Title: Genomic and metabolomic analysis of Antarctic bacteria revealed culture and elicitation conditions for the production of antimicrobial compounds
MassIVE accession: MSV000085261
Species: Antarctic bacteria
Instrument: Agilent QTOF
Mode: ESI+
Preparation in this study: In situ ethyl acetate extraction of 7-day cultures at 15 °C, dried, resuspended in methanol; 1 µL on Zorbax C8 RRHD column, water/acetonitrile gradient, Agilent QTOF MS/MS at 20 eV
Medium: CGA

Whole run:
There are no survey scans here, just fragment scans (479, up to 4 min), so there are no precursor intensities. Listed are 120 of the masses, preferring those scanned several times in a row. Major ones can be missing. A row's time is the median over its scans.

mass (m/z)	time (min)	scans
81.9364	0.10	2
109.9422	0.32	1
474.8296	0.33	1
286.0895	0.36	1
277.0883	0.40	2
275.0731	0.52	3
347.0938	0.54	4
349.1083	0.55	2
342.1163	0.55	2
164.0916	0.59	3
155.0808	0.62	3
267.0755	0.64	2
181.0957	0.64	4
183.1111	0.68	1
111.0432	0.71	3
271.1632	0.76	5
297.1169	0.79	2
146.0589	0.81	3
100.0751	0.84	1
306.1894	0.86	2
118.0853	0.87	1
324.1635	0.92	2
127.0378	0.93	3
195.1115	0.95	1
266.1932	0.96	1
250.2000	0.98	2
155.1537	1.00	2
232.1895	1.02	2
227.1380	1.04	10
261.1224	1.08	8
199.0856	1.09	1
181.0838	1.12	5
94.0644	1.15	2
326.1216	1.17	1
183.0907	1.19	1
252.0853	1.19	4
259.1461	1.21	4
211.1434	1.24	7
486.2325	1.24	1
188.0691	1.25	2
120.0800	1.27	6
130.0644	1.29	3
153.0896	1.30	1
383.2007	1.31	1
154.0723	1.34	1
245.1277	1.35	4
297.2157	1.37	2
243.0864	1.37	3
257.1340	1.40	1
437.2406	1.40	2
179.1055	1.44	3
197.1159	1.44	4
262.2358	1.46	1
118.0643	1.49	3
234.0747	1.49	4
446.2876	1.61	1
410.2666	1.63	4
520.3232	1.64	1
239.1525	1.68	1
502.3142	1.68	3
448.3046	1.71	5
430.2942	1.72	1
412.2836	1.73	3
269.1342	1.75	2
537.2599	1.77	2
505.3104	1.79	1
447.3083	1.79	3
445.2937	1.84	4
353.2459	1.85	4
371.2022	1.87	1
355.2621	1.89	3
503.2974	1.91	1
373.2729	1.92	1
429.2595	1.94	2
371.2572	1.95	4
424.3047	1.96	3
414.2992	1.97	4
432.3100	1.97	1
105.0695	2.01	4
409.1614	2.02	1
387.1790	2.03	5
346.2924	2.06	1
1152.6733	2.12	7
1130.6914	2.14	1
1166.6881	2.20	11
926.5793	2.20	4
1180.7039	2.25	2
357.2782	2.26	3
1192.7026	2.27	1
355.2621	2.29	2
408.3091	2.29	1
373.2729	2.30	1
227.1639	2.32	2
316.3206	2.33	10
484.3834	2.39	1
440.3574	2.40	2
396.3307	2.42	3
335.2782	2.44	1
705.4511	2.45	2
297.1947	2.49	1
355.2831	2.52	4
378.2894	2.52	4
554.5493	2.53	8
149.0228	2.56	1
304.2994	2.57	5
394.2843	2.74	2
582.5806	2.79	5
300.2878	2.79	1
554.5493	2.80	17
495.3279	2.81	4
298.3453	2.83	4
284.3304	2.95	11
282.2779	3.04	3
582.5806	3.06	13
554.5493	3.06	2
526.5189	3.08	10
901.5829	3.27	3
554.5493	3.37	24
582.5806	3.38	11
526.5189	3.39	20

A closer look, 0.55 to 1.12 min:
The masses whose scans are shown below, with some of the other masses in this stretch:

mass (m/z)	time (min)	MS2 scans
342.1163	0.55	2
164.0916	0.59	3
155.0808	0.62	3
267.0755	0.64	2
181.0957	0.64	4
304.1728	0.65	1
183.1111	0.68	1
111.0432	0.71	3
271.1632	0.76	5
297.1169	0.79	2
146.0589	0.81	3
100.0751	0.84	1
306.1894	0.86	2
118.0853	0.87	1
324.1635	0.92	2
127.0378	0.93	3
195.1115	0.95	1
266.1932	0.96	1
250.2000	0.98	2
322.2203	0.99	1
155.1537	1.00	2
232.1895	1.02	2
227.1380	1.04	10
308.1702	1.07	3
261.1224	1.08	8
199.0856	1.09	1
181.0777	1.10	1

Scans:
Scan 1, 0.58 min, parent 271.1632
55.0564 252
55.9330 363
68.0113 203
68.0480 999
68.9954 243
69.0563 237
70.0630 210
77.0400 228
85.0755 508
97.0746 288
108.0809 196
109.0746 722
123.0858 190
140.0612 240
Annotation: Fragments with one fitting formula: 108.0809 C7H10N+, 85.0755 C4H9N2+, 68.0113 C3H2NO+. Tentative formulas, best first: C13H23N2O4+ 0.22.

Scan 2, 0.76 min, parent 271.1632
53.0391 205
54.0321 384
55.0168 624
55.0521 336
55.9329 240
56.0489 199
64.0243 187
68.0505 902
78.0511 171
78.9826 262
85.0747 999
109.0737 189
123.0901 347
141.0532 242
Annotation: Fragments with one fitting formula: 85.0747 C4H9N2+, 68.0505 C4H6N+, 56.0489 C3H6N+, 55.0168 C3H3O+, 54.0321 C3H4N+, 53.0391 C4H5+. Tentative formulas, best first: C13H23N2O4+ 0.22.

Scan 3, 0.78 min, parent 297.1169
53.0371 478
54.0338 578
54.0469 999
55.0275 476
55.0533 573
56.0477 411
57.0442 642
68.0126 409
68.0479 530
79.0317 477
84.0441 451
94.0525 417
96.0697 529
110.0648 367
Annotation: Fragments with one fitting formula: 68.0126 C3H2NO+, 57.0442 C2H5N2+, 56.0477 C3H6N+, 55.0533 C4H7+, 55.0275 C2H3N2+, 54.0338 C3H4N+.

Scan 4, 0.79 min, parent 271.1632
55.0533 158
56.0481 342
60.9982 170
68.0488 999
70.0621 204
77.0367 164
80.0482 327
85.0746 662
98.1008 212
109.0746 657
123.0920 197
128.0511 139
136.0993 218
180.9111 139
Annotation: Fragments with one fitting formula: 123.0920 C7H11N2+, 85.0746 C4H9N2+, 56.0481 C3H6N+, 55.0533 C4H7+. Tentative formulas, best first: C13H23N2O4+ 0.33.

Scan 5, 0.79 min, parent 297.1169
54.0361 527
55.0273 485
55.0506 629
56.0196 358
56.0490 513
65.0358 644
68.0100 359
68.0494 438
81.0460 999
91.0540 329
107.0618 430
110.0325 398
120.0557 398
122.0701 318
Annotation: Fragments with one fitting formula: 81.0460 C4H5N2+, 68.0494 C4H6N+, 56.0490 C3H6N+, 55.0273 C2H3N2+.

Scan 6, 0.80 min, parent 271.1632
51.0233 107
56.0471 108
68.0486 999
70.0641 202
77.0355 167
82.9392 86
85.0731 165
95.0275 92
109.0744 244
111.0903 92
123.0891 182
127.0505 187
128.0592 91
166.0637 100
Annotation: Fragments with one fitting formula: 70.0641 C4H8N+, 51.0233 C4H3+. Tentative formulas, best first: C13H23N2O4+ 0.20.

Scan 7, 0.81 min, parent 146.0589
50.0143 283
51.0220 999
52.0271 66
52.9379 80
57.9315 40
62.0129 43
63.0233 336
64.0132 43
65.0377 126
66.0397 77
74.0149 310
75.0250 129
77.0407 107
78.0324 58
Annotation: Composition C9H8NO+; not identified further. Confidence 1.00.
Assigned peaks:
m/z 51.0220 C4H3+
m/z 63.0233 C5H3+
m/z 65.0377 C5H5+
m/z 78.0324 C5H4N+

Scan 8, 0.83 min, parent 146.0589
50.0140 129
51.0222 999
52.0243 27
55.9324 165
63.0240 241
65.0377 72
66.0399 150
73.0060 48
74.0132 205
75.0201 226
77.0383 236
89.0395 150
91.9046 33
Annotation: Composition C9H8NO+; not identified further. Confidence 1.00.
Assigned peaks:
m/z 51.0222 C4H3+
m/z 63.0240 C5H3+
m/z 65.0377 C5H5+
m/z 77.0383 C6H5+
m/z 89.0395 C7H5+

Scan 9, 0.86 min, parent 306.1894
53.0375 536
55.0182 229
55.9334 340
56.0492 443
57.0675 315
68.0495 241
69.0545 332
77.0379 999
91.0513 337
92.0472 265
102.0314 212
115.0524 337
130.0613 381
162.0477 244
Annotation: Fragments with one fitting formula: 68.0495 C4H6N+, 56.0492 C3H6N+, 55.0182 C3H3O+. Tentative formulas, best first: C14H28NO6+ 0.35.

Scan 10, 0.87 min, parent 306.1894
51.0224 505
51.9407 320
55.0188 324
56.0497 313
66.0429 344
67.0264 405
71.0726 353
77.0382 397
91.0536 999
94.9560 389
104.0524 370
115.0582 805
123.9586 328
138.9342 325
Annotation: Fragments with one fitting formula: 56.0497 C3H6N+, 55.0188 C3H3O+.

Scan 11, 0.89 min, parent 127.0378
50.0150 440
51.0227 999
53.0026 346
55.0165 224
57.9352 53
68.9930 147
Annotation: Composition C6H7O3+; not identified further. Confidence 1.00.
Assigned peaks:
m/z 51.0227 C4H3+
m/z 53.0026 C3HO+
m/z 55.0165 C3H3O+

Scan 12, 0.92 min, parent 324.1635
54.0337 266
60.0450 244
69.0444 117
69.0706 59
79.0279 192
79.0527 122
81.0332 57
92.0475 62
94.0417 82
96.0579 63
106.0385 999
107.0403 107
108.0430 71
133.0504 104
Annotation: Fragments with one fitting formula: 69.0706 C5H9+, 69.0444 C3H5N2+, 60.0450 C2H6NO+, 54.0337 C3H4N+.

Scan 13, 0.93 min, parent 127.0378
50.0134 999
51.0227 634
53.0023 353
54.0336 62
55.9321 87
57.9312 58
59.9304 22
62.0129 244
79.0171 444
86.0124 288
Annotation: Composition C6H7O3+; not identified further. Confidence 0.91.
Assigned peaks:
m/z 51.0227 C4H3+
m/z 53.0023 C3HO+
m/z 79.0171 C5H3O+

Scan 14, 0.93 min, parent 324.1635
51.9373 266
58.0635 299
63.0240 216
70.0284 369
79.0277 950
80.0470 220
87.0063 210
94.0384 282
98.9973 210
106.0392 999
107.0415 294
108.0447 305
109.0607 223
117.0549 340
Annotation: Fragments with one fitting formula: 87.0063 C3H3O3+, 70.0284 C3H4NO+, 58.0635 C3H8N+.

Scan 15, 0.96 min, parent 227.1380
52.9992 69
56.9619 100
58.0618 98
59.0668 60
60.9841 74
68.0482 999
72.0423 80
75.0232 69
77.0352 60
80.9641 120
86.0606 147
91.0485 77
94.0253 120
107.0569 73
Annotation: Ion C11H19N2O3+, likely [M+H]+ of C11H18N2O3; structure open. A better scan would help confirm this. Confidence 0.90.
Assigned peaks:
m/z 68.0482 C4H6N+
m/z 86.0606 C4H8NO+
m/z 91.0485 C2H7N2O2+
Chance of each structure for C11H18N2O3 [M+H]+:
cyclo(L-Leu-L-4-Hyp), CC(C)CC1NC(=O)C2CC(O)CN2C1=O: 0.07
CC(C)CC1NC(=O)C2C(O)CCN2C1=O: 0.03
other: 0.90

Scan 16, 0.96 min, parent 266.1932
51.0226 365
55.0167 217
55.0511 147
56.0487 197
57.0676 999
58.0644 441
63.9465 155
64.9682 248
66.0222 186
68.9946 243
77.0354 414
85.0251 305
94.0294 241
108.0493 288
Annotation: Fragments with one fitting formula: 58.0644 C3H8N+, 56.0487 C3H6N+, 55.0167 C3H3O+.

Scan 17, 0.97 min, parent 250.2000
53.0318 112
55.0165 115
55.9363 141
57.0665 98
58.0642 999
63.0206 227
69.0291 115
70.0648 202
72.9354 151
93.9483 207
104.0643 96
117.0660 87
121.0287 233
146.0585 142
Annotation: Fragments with one fitting formula: 58.0642 C3H8N+. Tentative formulas, best first: C12H28NO4+ 0.15.

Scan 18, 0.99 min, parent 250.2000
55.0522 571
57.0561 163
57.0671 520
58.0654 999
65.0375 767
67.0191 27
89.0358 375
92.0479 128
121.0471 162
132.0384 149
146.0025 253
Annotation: Ion formula probably C12H28NO4+. This ion alone may not settle the call.

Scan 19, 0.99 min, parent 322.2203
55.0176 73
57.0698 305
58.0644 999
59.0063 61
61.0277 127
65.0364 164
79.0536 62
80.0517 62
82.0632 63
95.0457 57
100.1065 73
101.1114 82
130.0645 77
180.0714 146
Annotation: Fragments with one fitting formula: 61.0277 C2H5O2+, 58.0644 C3H8N+, 57.0698 C4H9+, 55.0176 C3H3O+. Tentative formulas, best first: C15H32NO6+ 0.37.

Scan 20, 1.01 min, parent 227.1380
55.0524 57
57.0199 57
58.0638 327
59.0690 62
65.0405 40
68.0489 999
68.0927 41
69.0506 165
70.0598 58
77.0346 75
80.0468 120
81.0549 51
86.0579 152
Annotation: Tentatively cyclo(L-Leu-L-4-Hyp), CC(C)CC1NC(=O)C2CC(O)CN2C1=O or a related isomer (C11H18N2O3, [M+H]+). Confidence 0.61.
Assigned peaks:
m/z 55.0524 C4H7+
m/z 58.0638 C3H8N+
m/z 68.0489 C4H6N+
Chance of each structure for C11H18N2O3 [M+H]+:
cyclo(L-Leu-L-4-Hyp), CC(C)CC1NC(=O)C2CC(O)CN2C1=O: 0.22
CC(C)CC1NC(=O)C2C(O)CCN2C1=O: 0.06
CCC(C)C1NC(=O)C2CC(O)CN2C1=O: 0.04
CCC(C)C1NC(=O)C2C(O)CCN2C1=O: 0.04
other: 0.64

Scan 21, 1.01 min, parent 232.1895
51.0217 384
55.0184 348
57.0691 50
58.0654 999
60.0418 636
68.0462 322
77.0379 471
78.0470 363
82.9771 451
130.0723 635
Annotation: Ion C12H26NO3+, likely [M+H]+ of C12H25NO3; structure open. A better scan would help confirm this. Confidence 0.71.
Assigned peaks:
m/z 51.0217 C4H3+
m/z 55.0184 C3H3O+
m/z 57.0691 C4H9+
m/z 58.0654 C3H8N+
m/z 77.0379 C6H5+

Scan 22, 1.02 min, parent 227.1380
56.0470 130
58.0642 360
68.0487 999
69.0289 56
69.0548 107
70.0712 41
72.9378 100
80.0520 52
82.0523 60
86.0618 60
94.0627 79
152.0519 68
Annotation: Ion C11H19N2O3+, likely [M+H]+ of C11H18N2O3; structure open. A better scan would help confirm this. Confidence 0.91.
Assigned peaks:
m/z 58.0642 C3H8N+
m/z 68.0487 C4H6N+
Chance of each structure for C11H18N2O3 [M+H]+:
CC(C)CC1NC(=O)C2C(O)CCN2C1=O: 0.09
cyclo(L-Leu-L-4-Hyp), CC(C)CC1NC(=O)C2CC(O)CN2C1=O: 0.08
CCC(C)C1NC(=O)C2C(O)CCN2C1=O: 0.06
CCC(C)C1NC(=O)C2CC(O)CN2C1=O: 0.03
other: 0.74

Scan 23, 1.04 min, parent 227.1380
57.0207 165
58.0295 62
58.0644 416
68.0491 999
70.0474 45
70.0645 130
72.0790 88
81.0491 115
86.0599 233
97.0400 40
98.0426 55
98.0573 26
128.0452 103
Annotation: Ion C11H19N2O3+, likely [M+H]+ of C11H18N2O3; structure open. Confidence 0.94. Class: Carboxylic acids and derivatives.
Assigned peaks:
m/z 58.0295 C2H4NO+
m/z 58.0644 C3H8N+
m/z 68.0491 C4H6N+
m/z 70.0645 C4H8N+
m/z 72.0790 C4H10N+
m/z 86.0599 C4H8NO+
m/z 97.0400 C4H5N2O+
Chance of each structure for C11H18N2O3 [M+H]+:
cyclo(L-Leu-L-4-Hyp), CC(C)CC1NC(=O)C2CC(O)CN2C1=O: 0.08
CC(C)CC1NC(=O)C2C(O)CCN2C1=O: 0.04
other: 0.88

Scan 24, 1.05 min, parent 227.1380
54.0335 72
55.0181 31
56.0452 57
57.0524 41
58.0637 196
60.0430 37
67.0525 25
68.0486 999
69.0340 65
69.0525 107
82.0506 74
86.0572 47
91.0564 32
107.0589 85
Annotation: Ion C11H19N2O3+, likely [M+H]+ of C11H18N2O3; structure open. Confidence 0.95.
Assigned peaks:
m/z 54.0335 C3H4N+
m/z 58.0637 C3H8N+
m/z 68.0486 C4H6N+
m/z 69.0340 C4H5O+
m/z 107.0589 C6H7N2+
Chance of each structure for C11H18N2O3 [M+H]+:
CC(C)CC1NC(=O)C2C(O)CCN2C1=O: 0.10
cyclo(L-Leu-L-4-Hyp), CC(C)CC1NC(=O)C2CC(O)CN2C1=O: 0.09
CCC(C)C1NC(=O)C2C(O)CCN2C1=O: 0.06
CCC(C)C1NC(=O)C2CC(O)CN2C1=O: 0.04
other: 0.71

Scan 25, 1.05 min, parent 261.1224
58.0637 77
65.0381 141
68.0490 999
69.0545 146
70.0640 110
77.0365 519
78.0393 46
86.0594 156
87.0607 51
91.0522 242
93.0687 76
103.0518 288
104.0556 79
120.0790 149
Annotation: Ion C14H17N2O3+, likely [M+H]+ of C14H16N2O3; structure open. Confidence 0.98. Class: Carboxylic acids and derivatives.
Assigned peaks:
m/z 58.0637 C3H8N+
m/z 65.0381 C5H5+
m/z 68.0490 C4H6N+
m/z 70.0640 C4H8N+
m/z 86.0594 C4H8NO+
m/z 93.0687 C7H9+
m/z 120.0790 C8H10N+
Chance of each structure for C14H16N2O3 [M+H]+:
cyclo(Phe-4-Hyp), O=C1C(Cc2ccccc2)N=C(O)C2CC(O)CN12: 0.34
cyclo(-L-Phe-D-6-Hyp), O=C1C(Cc2ccccc2)N=C(O)C2(O)CCCN12: 0.07
CC12CCC(=O)N1C(Cc1ccccc1)C(=O)N2O: 0.06
O=C1NC(Cc2ccccc2)C(=O)N2CCC(O)C12: 0.05
other: 0.48

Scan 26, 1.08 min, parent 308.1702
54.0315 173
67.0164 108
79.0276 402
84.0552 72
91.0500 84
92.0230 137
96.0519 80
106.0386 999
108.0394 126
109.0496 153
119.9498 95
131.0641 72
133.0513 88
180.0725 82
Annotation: Ion formula probably C14H22N5O3+. Confidence 0.58.
Assigned peaks:
m/z 79.0276 C4H3N2+
m/z 84.0552 C3H6N3+
m/z 91.0500 C2H7N2O2+
m/z 92.0230 C4H2N3+
m/z 106.0386 C5H4N3+
m/z 109.0496 C4H5N4+
m/z 133.0513 C6H5N4+

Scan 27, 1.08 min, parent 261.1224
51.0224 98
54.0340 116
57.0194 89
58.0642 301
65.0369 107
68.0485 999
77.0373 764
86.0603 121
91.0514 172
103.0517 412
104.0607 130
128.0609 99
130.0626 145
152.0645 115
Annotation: Ion C14H17N2O3+, likely [M+H]+ of C14H16N2O3; structure open. Confidence 0.96.
Assigned peaks:
m/z 51.0224 C4H3+
m/z 54.0340 C3H4N+
m/z 58.0642 C3H8N+
m/z 65.0369 C5H5+
m/z 68.0485 C4H6N+
m/z 77.0373 C6H5+
m/z 86.0603 C4H8NO+
m/z 91.0514 C2H7N2O2+
Chance of each structure for C14H16N2O3 [M+H]+:
cyclo(Phe-4-Hyp), O=C1C(Cc2ccccc2)N=C(O)C2CC(O)CN12: 0.33
cyclo(-L-Phe-D-6-Hyp), O=C1C(Cc2ccccc2)N=C(O)C2(O)CCCN12: 0.07
CC12CCC(=O)N1C(Cc1ccccc1)C(=O)N2O: 0.06
O=C1NC(Cc2ccccc2)C(=O)N2CCC(O)C12: 0.05
other: 0.49

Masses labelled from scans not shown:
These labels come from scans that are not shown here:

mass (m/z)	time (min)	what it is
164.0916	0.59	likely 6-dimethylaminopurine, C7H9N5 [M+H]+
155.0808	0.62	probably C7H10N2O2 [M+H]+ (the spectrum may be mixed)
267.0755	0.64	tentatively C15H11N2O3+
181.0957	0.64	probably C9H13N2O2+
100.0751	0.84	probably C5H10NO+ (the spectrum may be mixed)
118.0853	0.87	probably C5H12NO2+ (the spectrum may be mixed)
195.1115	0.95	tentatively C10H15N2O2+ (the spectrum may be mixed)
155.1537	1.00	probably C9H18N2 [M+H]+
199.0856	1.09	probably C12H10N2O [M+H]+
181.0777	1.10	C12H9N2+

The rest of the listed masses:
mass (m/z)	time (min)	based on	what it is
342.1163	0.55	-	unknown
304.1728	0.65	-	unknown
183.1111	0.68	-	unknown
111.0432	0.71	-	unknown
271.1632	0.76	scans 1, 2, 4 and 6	unknown
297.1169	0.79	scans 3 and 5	unknown
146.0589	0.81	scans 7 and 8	C9H8NO+
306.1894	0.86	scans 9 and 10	unknown
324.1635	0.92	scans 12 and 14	unknown
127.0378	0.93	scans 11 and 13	C6H7O3+
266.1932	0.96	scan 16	unknown
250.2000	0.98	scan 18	tentatively C12H28NO4+
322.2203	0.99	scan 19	unknown
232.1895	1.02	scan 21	probably C12H25NO3 [M+H]+
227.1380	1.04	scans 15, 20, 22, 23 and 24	tentatively cyclo(L-Leu-L-4-Hyp) or an isomer, C11H18N2O3 [M+H]+
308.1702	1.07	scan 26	tentatively C14H22N5O3+
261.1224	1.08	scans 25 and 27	probably C14H16N2O3 [M+H]+